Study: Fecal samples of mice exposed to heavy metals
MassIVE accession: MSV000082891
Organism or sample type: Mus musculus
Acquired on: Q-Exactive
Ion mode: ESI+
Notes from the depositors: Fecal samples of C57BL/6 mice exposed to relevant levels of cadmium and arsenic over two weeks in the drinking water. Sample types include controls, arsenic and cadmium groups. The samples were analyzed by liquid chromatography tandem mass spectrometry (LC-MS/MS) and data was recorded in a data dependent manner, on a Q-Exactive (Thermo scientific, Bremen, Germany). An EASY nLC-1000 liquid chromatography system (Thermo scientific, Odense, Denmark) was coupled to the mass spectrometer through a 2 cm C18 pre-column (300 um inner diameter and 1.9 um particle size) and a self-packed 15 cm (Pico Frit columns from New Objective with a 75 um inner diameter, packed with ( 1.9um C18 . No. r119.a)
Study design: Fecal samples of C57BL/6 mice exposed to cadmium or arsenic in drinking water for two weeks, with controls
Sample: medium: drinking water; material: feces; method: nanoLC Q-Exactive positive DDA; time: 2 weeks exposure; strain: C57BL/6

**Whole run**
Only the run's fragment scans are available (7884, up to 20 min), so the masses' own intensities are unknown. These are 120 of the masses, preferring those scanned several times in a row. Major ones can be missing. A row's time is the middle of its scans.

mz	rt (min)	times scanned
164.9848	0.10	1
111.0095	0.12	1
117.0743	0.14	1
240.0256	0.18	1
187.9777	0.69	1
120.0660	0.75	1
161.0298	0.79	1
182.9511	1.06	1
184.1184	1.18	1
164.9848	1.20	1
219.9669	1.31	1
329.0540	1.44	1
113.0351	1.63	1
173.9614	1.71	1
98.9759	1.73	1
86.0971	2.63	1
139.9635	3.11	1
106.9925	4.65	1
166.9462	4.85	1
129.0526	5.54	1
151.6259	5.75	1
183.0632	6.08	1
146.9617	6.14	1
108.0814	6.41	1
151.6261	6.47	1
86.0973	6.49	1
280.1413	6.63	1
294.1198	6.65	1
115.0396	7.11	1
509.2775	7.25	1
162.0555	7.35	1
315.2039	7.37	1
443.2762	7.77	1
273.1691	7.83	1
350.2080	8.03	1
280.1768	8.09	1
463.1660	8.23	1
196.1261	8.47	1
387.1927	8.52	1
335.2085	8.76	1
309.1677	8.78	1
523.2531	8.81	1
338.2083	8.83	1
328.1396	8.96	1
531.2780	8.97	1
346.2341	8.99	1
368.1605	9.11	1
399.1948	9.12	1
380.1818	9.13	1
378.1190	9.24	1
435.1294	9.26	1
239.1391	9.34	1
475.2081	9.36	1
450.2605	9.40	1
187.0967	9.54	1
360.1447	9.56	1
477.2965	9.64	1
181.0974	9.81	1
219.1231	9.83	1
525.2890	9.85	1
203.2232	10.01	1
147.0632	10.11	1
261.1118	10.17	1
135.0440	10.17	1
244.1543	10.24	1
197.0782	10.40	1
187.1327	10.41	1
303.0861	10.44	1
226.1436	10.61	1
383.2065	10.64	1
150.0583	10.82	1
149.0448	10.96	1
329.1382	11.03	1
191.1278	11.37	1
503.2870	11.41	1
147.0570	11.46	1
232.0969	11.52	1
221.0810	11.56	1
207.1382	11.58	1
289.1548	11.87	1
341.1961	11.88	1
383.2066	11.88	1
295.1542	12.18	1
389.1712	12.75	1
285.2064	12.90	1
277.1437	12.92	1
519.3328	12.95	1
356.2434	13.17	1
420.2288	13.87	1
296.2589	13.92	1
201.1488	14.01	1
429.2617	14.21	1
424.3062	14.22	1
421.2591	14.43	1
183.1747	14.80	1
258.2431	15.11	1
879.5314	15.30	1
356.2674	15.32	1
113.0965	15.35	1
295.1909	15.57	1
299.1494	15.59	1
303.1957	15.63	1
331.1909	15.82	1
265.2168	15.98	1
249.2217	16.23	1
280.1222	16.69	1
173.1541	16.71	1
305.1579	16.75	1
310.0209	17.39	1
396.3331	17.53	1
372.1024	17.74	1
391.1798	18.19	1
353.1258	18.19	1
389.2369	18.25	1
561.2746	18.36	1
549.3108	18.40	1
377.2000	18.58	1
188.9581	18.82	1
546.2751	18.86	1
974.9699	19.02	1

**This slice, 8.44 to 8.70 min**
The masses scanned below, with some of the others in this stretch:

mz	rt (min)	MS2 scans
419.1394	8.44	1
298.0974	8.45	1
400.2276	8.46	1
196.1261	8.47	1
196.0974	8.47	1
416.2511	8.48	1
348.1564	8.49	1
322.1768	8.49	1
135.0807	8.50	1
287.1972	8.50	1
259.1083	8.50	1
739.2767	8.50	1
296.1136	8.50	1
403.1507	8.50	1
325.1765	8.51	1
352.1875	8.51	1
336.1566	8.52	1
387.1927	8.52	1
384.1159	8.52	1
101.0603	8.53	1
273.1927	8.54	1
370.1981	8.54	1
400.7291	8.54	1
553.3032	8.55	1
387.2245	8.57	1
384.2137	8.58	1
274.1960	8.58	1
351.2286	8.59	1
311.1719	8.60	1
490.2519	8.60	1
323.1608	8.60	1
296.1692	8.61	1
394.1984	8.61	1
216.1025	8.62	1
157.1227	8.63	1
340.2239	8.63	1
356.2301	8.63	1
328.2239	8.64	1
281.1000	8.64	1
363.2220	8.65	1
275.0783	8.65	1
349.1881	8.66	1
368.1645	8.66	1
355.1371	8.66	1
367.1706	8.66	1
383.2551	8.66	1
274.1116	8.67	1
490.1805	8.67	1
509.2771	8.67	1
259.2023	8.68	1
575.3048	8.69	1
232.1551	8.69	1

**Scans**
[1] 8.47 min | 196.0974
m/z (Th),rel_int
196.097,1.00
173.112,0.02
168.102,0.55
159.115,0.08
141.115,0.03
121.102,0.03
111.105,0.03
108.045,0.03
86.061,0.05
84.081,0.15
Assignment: Ion C10H14NO3+, likely [M+H]+ of C10H13NO3; structure open.
Peak formulas, by exact mass:
  196.097 precursor
  168.102 C9H14NO2+ (loss of CO)
  121.102 C9H13+ (loss of CHNO3)
  108.045 C6H6NO+ (loss of C4H8O2)
  86.061 C4H8NO+
  84.081 C5H10N+

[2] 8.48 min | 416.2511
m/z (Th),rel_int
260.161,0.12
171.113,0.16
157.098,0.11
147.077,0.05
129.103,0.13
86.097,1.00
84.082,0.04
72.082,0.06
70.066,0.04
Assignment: Ion C18H34N5O6+, likely [M+H]+ of C18H33N5O6; structure open. Class: Polypeptides.
Peak formulas, by exact mass:
  260.161 C11H22N3O4+
  171.113 C8H15N2O2+
  157.098 C7H13N2O2+
  147.077 C5H11N2O3+
  129.103 C6H13N2O+
  86.097 C5H12N+
  84.082 C5H10N+
  72.082 C4H10N+
  70.066 C4H8N+

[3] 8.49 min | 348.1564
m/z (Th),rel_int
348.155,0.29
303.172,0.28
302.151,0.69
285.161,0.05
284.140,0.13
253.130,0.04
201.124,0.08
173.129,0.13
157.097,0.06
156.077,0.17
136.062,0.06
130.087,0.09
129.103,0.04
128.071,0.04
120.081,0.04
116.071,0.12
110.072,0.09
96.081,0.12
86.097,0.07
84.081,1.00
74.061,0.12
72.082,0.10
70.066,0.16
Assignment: C17H22N3O5+ fits the precursor's mass; [M+H]+ of C17H21N3O5. Structure not assigned.
Peak formulas, by exact mass:
  348.155 precursor
  302.151 C16H20N3O3+ (loss of CH2O2)
  284.140 C16H18N3O2+ (loss of CH2O2 + H2O)
  201.124 C9H17N2O3+
  173.129 C8H17N2O2+
  157.097 C7H13N2O2+
  156.077 C6H10N3O2+
  136.062 C4H10NO4+
  130.087 C6H12NO2+
  129.103 C6H13N2O+
  128.071 C6H10NO2+
  120.081 C8H10N+
  116.071 C5H10NO2+
  110.072 C5H8N3+
  96.081 C6H10N+
  86.097 C5H12N+
  84.081 C5H10N+
  74.061 C3H8NO+
  72.082 C4H10N+
  70.066 C4H8N+

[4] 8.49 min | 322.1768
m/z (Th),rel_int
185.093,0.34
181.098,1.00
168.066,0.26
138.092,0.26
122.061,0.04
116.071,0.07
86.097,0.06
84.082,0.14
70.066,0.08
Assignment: Ion C16H24N3O4+; neutral C16H23N3O4, RDBE 7; structure open.
Peak formulas, by exact mass:
  185.093 C8H13N2O3+
  181.098 C9H13N2O2+
  168.066 C8H10NO3+
  138.092 C8H12NO+
  122.061 C7H8NO+
  116.071 C5H10NO2+
  86.097 C5H12N+
  84.082 C5H10N+
  70.066 C4H8N+

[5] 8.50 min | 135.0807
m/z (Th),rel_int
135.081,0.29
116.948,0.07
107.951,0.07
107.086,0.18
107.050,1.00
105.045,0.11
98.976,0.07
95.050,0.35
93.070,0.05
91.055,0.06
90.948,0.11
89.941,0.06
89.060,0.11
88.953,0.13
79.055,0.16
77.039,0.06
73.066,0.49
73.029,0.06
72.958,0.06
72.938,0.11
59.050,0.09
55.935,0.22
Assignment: The ion is C9H11O+. Possibly formed in the source.
Peak formulas, by exact mass:
  135.081 precursor
  107.086 C8H11+ (loss of CO)
  107.050 C7H7O+ (loss of C2H4)
  95.050 C6H7O+ (loss of C3H4)
  93.070 C7H9+ (loss of C2H2O)
  91.055 C7H7+ (loss of C2H4O)
  79.055 C6H7+ (loss of C3H4O)
  77.039 C6H5+ (loss of C3H6O)
  59.050 C3H7O+ (loss of C6H4)

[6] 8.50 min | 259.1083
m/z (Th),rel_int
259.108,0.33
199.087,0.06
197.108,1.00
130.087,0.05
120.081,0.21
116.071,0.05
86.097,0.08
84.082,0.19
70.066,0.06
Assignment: Best ion formula, uncertain: C14H15N2O3+.
Peak formulas, by exact mass:
  259.108 precursor
  199.087 C12H11N2O+ (loss of C2H4O2)
  197.108 C13H13N2+ (loss of CH2O3)
  120.081 C8H10N+
  116.071 C5H10NO2+
  84.082 C5H10N+
  70.066 C4H8N+

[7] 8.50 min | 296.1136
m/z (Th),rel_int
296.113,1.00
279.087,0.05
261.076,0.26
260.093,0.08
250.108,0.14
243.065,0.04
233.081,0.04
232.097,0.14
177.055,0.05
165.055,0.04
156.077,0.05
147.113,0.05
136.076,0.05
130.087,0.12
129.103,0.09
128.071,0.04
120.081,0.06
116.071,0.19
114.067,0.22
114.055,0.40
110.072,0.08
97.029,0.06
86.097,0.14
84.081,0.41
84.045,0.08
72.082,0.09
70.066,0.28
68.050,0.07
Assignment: The ion is C14H18NO6+. Class: Carboxylic acids and derivatives.
Peak formulas, by exact mass:
  296.113 precursor
  279.087 C14H15O6+ (loss of NH3)
  261.076 C14H13O5+ (loss of H2O + NH3)
  260.093 C14H14NO4+ (loss of 2 H2O)
  250.108 C13H16NO4+ (loss of CH2O2)
  243.065 C14H11O4+ (loss of 2 H2O + NH3)
  233.081 C13H13O4+ (loss of CH5NO2)
  232.097 C13H14NO3+ (loss of CH2O2 + H2O)
  177.055 C10H9O3+
  165.055 C9H9O3+
  136.076 C8H10NO+
  130.087 C6H12NO2+
  128.071 C6H10NO2+
  120.081 C8H10N+
  116.071 C5H10NO2+
  114.055 C5H8NO2+
  97.029 C5H5O2+
  86.097 C5H12N+
  84.081 C5H10N+
  84.045 C4H6NO+
  72.082 C4H10N+
  70.066 C4H8N+
  68.050 C4H6N+

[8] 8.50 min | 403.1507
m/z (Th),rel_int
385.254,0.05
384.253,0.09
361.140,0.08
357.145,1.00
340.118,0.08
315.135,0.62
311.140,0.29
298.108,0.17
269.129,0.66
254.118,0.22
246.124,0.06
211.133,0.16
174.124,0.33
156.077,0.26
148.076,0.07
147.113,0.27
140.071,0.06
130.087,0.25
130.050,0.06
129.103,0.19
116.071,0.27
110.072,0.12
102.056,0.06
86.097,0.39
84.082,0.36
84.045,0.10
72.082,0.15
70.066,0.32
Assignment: Ion C20H23N2O7+, likely [M+H]+ of C20H22N2O7; structure open. Class: Carboxylic acids and derivatives.
Peak formulas, by exact mass:
  361.140 C18H21N2O6+ (loss of C2H2O)
  357.145 C19H21N2O5+ (loss of CH2O2)
  340.118 C19H18NO5+ (loss of CH5NO2)
  315.135 C17H19N2O4+ (loss of C3H4O3)
  311.140 C18H19N2O3+ (loss of C2H4O4)
  298.108 C17H16NO4+
  269.129 C16H17N2O2+
  254.118 C16H16NO2+
  211.133 C12H19O3+
  148.076 C9H10NO+
  147.113 C6H15N2O2+
  140.071 C7H10NO2+
  130.087 C6H12NO2+
  130.050 C5H8NO3+
  129.103 C6H13N2O+
  116.071 C5H10NO2+
  102.056 C4H8NO2+
  86.097 C5H12N+
  84.082 C5H10N+
  84.045 C4H6NO+
  72.082 C4H10N+
  70.066 C4H8N+

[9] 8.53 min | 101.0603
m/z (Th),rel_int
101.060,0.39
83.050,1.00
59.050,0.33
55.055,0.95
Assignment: The ion is C5H9O2+. Class: Lactones. Possibly formed in the source.
Peak formulas, by exact mass:
  101.060 precursor
  83.050 C5H7O+ (loss of H2O)
  59.050 C3H7O+ (loss of C2H2O)
  55.055 C4H7+ (loss of CH2O2)

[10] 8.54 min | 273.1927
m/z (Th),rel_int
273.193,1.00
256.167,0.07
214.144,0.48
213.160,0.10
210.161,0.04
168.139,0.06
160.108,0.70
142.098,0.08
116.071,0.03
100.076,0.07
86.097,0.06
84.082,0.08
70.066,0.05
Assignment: Ion C12H25N4O3+, likely [M+H]+ of C12H24N4O3; structure open. Class: Carboxylic acids and derivatives.
Peak formulas, by exact mass:
  273.193 precursor
  256.167 C12H22N3O3+ (loss of NH3)
  214.144 C11H20NO3+ (loss of CH5N3)
  213.160 C11H21N2O2+ (loss of CH4N2O)
  210.161 C11H20N3O+ (loss of CH5NO2)
  168.139 C10H18NO+
  160.108 C6H14N3O2+
  142.098 C6H12N3O+
  116.071 C5H10NO2+
  100.076 C5H10NO+
  86.097 C5H12N+
  84.082 C5H10N+
  70.066 C4H8N+
Ranked candidates for C12H24N4O3 [M+H]+:
  CCC(C)C(NC(=O)CCCCNC(=N)N)C(=O)O (in silico), p=18%
  CC(C)CC(NC(=O)CCCCNC(=N)N)C(=O)O (in silico), p=4%
  other, p=78%

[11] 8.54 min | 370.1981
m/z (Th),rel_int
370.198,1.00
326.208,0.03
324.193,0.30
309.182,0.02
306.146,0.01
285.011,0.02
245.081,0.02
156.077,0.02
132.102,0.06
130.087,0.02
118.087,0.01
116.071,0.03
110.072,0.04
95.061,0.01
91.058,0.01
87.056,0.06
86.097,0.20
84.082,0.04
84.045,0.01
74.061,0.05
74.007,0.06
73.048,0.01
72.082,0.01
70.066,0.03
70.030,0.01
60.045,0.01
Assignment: Best ion formula, uncertain: C17H28N3O6+. This ion alone may not settle the call.
Peak formulas, by exact mass:
  370.198 precursor
  326.208 C16H28N3O4+ (loss of CO2)
  324.193 C16H26N3O4+ (loss of CH2O2)
  309.182 C16H25N2O4+ (loss of CH3NO2)
  306.146 C15H20N3O4+
  156.077 C6H10N3O2+
  132.102 C6H14NO2+
  130.087 C6H12NO2+
  118.087 C5H12NO2+
  116.071 C5H10NO2+
  110.072 C5H8N3+
  95.061 C5H7N2+
  87.056 C3H7N2O+
  86.097 C5H12N+
  84.082 C5H10N+
  84.045 C4H6NO+
  74.061 C3H8NO+
  72.082 C4H10N+
  70.066 C4H8N+
  70.030 C3H4NO+
  60.045 C2H6NO+

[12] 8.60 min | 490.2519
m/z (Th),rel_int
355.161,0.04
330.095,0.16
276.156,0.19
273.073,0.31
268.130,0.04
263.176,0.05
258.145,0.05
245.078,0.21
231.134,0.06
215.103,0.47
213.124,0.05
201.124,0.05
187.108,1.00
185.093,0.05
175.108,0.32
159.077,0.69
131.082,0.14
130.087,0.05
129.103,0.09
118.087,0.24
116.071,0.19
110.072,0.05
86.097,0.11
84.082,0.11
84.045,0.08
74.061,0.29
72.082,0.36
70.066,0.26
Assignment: Ion C20H36N5O9+, likely [M+H]+ of C20H35N5O9; structure open. Class: Polypeptides.
Peak formulas, by exact mass:
  355.161 C15H23N4O6+
  330.095 C12H16N3O8+
  276.156 C11H22N3O5+
  273.073 C10H13N2O7+
  268.130 C12H18N3O4+
  263.176 C15H23N2O2+
  258.145 C11H20N3O4+
  245.078 C9H13N2O6+
  231.134 C10H19N2O4+
  215.103 C9H15N2O4+
  213.124 C10H17N2O3+
  201.124 C9H17N2O3+
  187.108 C8H15N2O3+
  185.093 C8H13N2O3+
  175.108 C7H15N2O3+
  159.077 C6H11N2O3+
  131.082 C5H11N2O2+
  130.087 C6H12NO2+
  129.103 C6H13N2O+
  118.087 C5H12NO2+
  116.071 C5H10NO2+
  110.072 C5H8N3+
  86.097 C5H12N+
  84.082 C5H10N+
  84.045 C4H6NO+
  74.061 C3H8NO+
  72.082 C4H10N+
  70.066 C4H8N+

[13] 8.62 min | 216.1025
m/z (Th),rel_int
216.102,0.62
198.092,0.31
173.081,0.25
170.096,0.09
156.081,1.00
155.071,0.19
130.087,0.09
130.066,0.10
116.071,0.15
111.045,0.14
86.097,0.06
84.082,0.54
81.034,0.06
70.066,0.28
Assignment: The ion is C13H14NO2+.
Peak formulas, by exact mass:
  216.102 precursor
  198.092 C13H12NO+ (loss of H2O)
  156.081 C11H10N+ (loss of C2H4O2)
  130.066 C9H8N+ (loss of C4H6O2)
  116.071 C5H10NO2+
  111.045 C6H7O2+
  84.082 C5H10N+
  81.034 C5H5O+
  70.066 C4H8N+

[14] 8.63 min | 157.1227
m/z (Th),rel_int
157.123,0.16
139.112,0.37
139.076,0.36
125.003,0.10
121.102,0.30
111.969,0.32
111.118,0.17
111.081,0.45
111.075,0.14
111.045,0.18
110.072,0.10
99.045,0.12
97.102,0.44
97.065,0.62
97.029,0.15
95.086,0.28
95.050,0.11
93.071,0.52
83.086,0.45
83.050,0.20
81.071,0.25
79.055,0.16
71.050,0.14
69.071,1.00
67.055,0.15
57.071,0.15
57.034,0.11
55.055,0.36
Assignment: Ion C9H17O2+, likely [M+H]+ of C9H16O2; structure open. Class: Lactones.
Peak formulas, by exact mass:
  157.123 precursor
  139.112 C9H15O+ (loss of H2O)
  121.102 C9H13+ (loss of 2 H2O)
  111.118 C8H15+ (loss of CH2O2)
  111.081 C7H11O+ (loss of C2H6O)
  99.045 C5H7O2+ (loss of C4H10)
  97.102 C7H13+ (loss of C2H4O2)
  97.065 C6H9O+ (loss of C3H8O)
  95.086 C7H11+ (loss of C2H6O2)
  95.050 C6H7O+
  93.071 C7H9+
  83.086 C6H11+ (loss of C3H6O2)
  83.050 C5H7O+ (loss of C4H10O)
  81.071 C6H9+ (loss of C3H8O2)
  79.055 C6H7+
  71.050 C4H7O+ (loss of C5H10O)
  69.071 C5H9+ (loss of C4H8O2)
  67.055 C5H7+ (loss of C4H10O2)
  57.071 C4H9+
  57.034 C3H5O+
  55.055 C4H7+
Ranked candidates for C9H16O2 [M+H]+:
  Hept-trans-2-en-1-yl acetate, CCCCC=CCOC(C)=O, p=5%
  hex-2-en-1-yl propanoate, CCCC=CCOC(=O)CC, p=5%
  Delta-nonalactone, CCCCC1CCCC(=O)O1, p=4%
  Allyl hexanoate, C=CCOC(=O)CCCCC, p=3%
  other, p=83%

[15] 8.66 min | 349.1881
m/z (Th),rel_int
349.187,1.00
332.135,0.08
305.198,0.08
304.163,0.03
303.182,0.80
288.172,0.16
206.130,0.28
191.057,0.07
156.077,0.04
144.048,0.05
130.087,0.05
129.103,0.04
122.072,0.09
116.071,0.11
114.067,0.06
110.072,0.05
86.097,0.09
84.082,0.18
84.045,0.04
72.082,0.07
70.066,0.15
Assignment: Mass differences fit CH2O2 to 303.182. Tentative formulas, best first: C17H25N4O4+ 0.67. The first would be C17H24N4O4 as [M+H]+. Under C17H25N4O4+: assigned ions: 305.198 C16H25N4O2+, 303.182 C16H23N4O2+, 288.172 C16H22N3O2+, 206.130 C11H16N3O+, 191.057 C8H7N4O2+, 156.077 C6H10N3O2+, 130.087 C6H12NO2+, 129.103 C6H13N2O+, 122.072 C6H8N3+, 116.071 C5H10NO2+, 114.067 C4H8N3O+, 110.072 C5H8N3+, 86.097 C5H12N+, 84.082 C5H10N+, 84.045 C4H6NO+, 72.082 C4H10N+, 70.066 C4H8N+. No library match.

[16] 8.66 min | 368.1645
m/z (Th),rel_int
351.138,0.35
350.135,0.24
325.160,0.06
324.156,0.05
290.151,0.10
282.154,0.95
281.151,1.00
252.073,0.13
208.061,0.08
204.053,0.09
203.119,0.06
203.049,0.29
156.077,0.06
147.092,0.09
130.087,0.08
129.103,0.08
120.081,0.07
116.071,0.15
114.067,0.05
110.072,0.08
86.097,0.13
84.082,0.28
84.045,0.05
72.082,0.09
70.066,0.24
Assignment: Mass differences fit NH3 to 351.138. Tentative formulas, best first: C17H26N3O4S+ 0.84. Under C17H26N3O4S+: peaks explained: 351.138 C17H23N2O4S+, 325.160 C16H25N2O3S+, 290.151 C15H20N3O3+, 282.154 C15H24NO2S+, 281.151 C14H21N2O4+, 208.061 C10H10NO4+, 203.119 C12H15N2O+, 203.049 C7H11N2O3S+, 156.077 C6H10N3O2+, 147.092 C9H11N2+, 130.087 C6H12NO2+, 129.103 C6H13N2O+, 120.081 C8H10N+, 116.071 C5H10NO2+, 114.067 C4H8N3O+, 110.072 C5H8N3+, 86.097 C5H12N+, 84.082 C5H10N+, 84.045 C4H6NO+, 72.082 C4H10N+, 70.066 C4H8N+. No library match.

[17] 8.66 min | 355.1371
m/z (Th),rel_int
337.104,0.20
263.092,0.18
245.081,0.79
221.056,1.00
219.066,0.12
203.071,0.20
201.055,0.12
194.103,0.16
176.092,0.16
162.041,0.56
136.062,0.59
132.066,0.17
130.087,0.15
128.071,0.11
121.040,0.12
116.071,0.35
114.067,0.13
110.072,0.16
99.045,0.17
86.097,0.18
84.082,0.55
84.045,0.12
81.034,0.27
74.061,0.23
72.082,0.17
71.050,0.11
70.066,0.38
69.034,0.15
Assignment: Ion C13H19N6O6+, likely [M+H]+ of C13H18N6O6; structure open. A better scan would help confirm this.
Peak formulas, by exact mass:
  337.104 C13H15N5O6+•
  263.092 C12H13N3O4+•
  245.081 C12H11N3O3+•
  221.056 C10H9N2O4+
  194.103 C7H16NO5+
  176.092 C7H14NO4+
  136.062 C5H6N5+
  132.066 C5H10NO3+
  130.087 C6H12NO2+
  128.071 C6H10NO2+
  121.040 C6H5N2O+
  116.071 C5H10NO2+
  114.067 C4H8N3O+
  110.072 C5H8N3+
  99.045 C5H7O2+
  86.097 C5H12N+
  84.082 C5H10N+
  84.045 C4H6NO+
  81.034 C5H5O+
  74.061 C3H8NO+
  72.082 C4H10N+
  71.050 C4H7O+
  70.066 C4H8N+
  69.034 C4H5O+

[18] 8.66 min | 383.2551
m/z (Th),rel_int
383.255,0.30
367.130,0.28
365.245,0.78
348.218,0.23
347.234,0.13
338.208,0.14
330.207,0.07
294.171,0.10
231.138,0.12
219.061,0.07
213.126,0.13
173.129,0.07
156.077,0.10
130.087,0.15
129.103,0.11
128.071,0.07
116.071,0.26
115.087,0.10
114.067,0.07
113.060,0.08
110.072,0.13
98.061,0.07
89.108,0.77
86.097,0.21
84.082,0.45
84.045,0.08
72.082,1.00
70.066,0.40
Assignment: Ion C20H35N2O5+, likely [M+H]+ of C20H34N2O5; structure open.
Peak formulas, by exact mass:
  383.255 precursor
  365.245 C20H33N2O4+ (loss of H2O)
  348.218 C20H30NO4+ (loss of H2O + NH3)
  347.234 C20H31N2O3+ (loss of 2 H2O)
  330.207 C20H28NO3+ (loss of 2 H2O + NH3)
  294.171 C16H24NO4+ (loss of C4H11NO)
  173.129 C8H17N2O2+
  130.087 C6H12NO2+
  129.103 C6H13N2O+
  128.071 C6H10NO2+
  116.071 C5H10NO2+
  115.087 C5H11N2O+
  113.060 C6H9O2+
  98.061 C5H8NO+
  89.108 C4H13N2+
  86.097 C5H12N+
  84.082 C5H10N+
  84.045 C4H6NO+
  72.082 C4H10N+
  70.066 C4H8N+

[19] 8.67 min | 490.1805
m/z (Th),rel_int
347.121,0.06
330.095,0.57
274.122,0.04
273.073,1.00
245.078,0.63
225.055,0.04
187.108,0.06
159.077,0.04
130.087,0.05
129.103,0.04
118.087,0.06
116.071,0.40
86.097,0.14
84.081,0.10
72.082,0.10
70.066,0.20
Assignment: Small ions: 118.087 C5H12NO2+, 116.071 C5H10NO2+, 86.097 C5H12N+, 84.081 C5H10N+, 72.082 C4H10N+, 70.066 C4H8N+. Commonly read as 70.066 (proline immonium), though other structures fit. Formula: undetermined. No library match.

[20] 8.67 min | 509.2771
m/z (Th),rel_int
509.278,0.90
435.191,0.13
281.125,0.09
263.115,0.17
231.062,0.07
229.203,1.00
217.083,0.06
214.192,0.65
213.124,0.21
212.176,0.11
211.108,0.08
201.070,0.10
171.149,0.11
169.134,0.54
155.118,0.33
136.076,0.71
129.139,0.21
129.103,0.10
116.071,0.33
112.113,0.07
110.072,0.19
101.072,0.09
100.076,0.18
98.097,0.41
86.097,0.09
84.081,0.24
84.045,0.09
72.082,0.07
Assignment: Ion C28H37N4O5+, likely [M+H]+ of C28H36N4O5; structure open. A better scan would help confirm this.
Peak formulas, by exact mass:
  509.278 precursor
  435.191 C25H27N2O5+ (loss of C3H10N2)
  281.125 C12H17N4O4+
  263.115 C12H15N4O3+
  229.203 C11H25N4O+
  217.083 C8H13N2O5+
  214.192 C11H24N3O+
  213.124 C10H17N2O3+
  212.176 C11H22N3O+
  211.108 C10H15N2O3+
  201.070 C16H9+
  171.149 C9H19N2O+
  169.134 C9H17N2O+
  155.118 C8H15N2O+
  136.076 C8H10NO+
  129.139 C7H17N2+
  129.103 C6H13N2O+
  116.071 C5H10NO2+
  112.113 C7H14N+
  110.072 C5H8N3+
  101.072 C4H9N2O+
  100.076 C5H10NO+
  98.097 C6H12N+
  86.097 C5H12N+
  84.081 C5H10N+
  84.045 C4H6NO+
  72.082 C4H10N+

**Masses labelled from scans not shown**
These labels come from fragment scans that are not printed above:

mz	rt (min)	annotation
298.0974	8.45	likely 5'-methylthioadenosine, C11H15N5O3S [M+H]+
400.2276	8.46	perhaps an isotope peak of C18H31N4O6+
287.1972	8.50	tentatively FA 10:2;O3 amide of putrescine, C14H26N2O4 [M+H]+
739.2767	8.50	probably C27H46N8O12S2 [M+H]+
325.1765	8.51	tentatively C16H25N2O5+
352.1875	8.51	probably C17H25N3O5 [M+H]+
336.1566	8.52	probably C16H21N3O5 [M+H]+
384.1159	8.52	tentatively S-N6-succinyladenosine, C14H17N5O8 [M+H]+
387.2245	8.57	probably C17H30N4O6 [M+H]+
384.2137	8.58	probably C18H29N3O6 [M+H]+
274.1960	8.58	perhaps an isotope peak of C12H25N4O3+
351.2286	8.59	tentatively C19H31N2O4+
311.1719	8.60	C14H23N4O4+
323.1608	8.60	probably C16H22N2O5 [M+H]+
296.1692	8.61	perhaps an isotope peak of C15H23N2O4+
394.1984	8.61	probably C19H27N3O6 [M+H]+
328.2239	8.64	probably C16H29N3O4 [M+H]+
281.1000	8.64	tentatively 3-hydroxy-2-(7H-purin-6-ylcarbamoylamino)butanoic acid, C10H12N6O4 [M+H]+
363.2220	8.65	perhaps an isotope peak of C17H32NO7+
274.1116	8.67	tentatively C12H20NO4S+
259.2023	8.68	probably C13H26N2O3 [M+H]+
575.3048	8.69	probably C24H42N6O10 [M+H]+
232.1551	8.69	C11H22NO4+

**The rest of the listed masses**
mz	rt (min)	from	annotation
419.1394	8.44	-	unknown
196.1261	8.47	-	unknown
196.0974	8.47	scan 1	probably C10H13NO3 [M+H]+
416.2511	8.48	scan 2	probably C18H33N5O6 [M+H]+
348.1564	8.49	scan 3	probably C17H21N3O5 [M+H]+
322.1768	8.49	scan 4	C16H24N3O4+
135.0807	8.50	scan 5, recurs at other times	C9H11O+ (perhaps background, or a peak's tail)
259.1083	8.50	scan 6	tentatively C14H15N2O3+
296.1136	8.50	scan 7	C14H18NO6+
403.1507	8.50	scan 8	probably C20H22N2O7 [M+H]+
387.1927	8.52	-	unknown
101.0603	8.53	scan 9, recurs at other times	C5H9O2+ (perhaps background, or a peak's tail)
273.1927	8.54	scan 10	probably C12H24N4O3 [M+H]+
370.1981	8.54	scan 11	tentatively C17H28N3O6+
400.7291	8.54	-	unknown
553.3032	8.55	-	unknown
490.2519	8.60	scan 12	probably C20H35N5O9 [M+H]+
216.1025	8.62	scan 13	C13H14NO2+
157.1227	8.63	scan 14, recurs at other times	probably C9H16O2 [M+H]+ (perhaps background, or a peak's tail)
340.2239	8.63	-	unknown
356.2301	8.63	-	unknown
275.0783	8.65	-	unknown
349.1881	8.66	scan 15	unknown
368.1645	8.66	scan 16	unknown
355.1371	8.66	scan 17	probably C13H18N6O6 [M+H]+
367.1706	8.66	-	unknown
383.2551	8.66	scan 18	probably C20H34N2O5 [M+H]+
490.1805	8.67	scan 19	unknown
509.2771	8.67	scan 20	probably C28H36N4O5 [M+H]+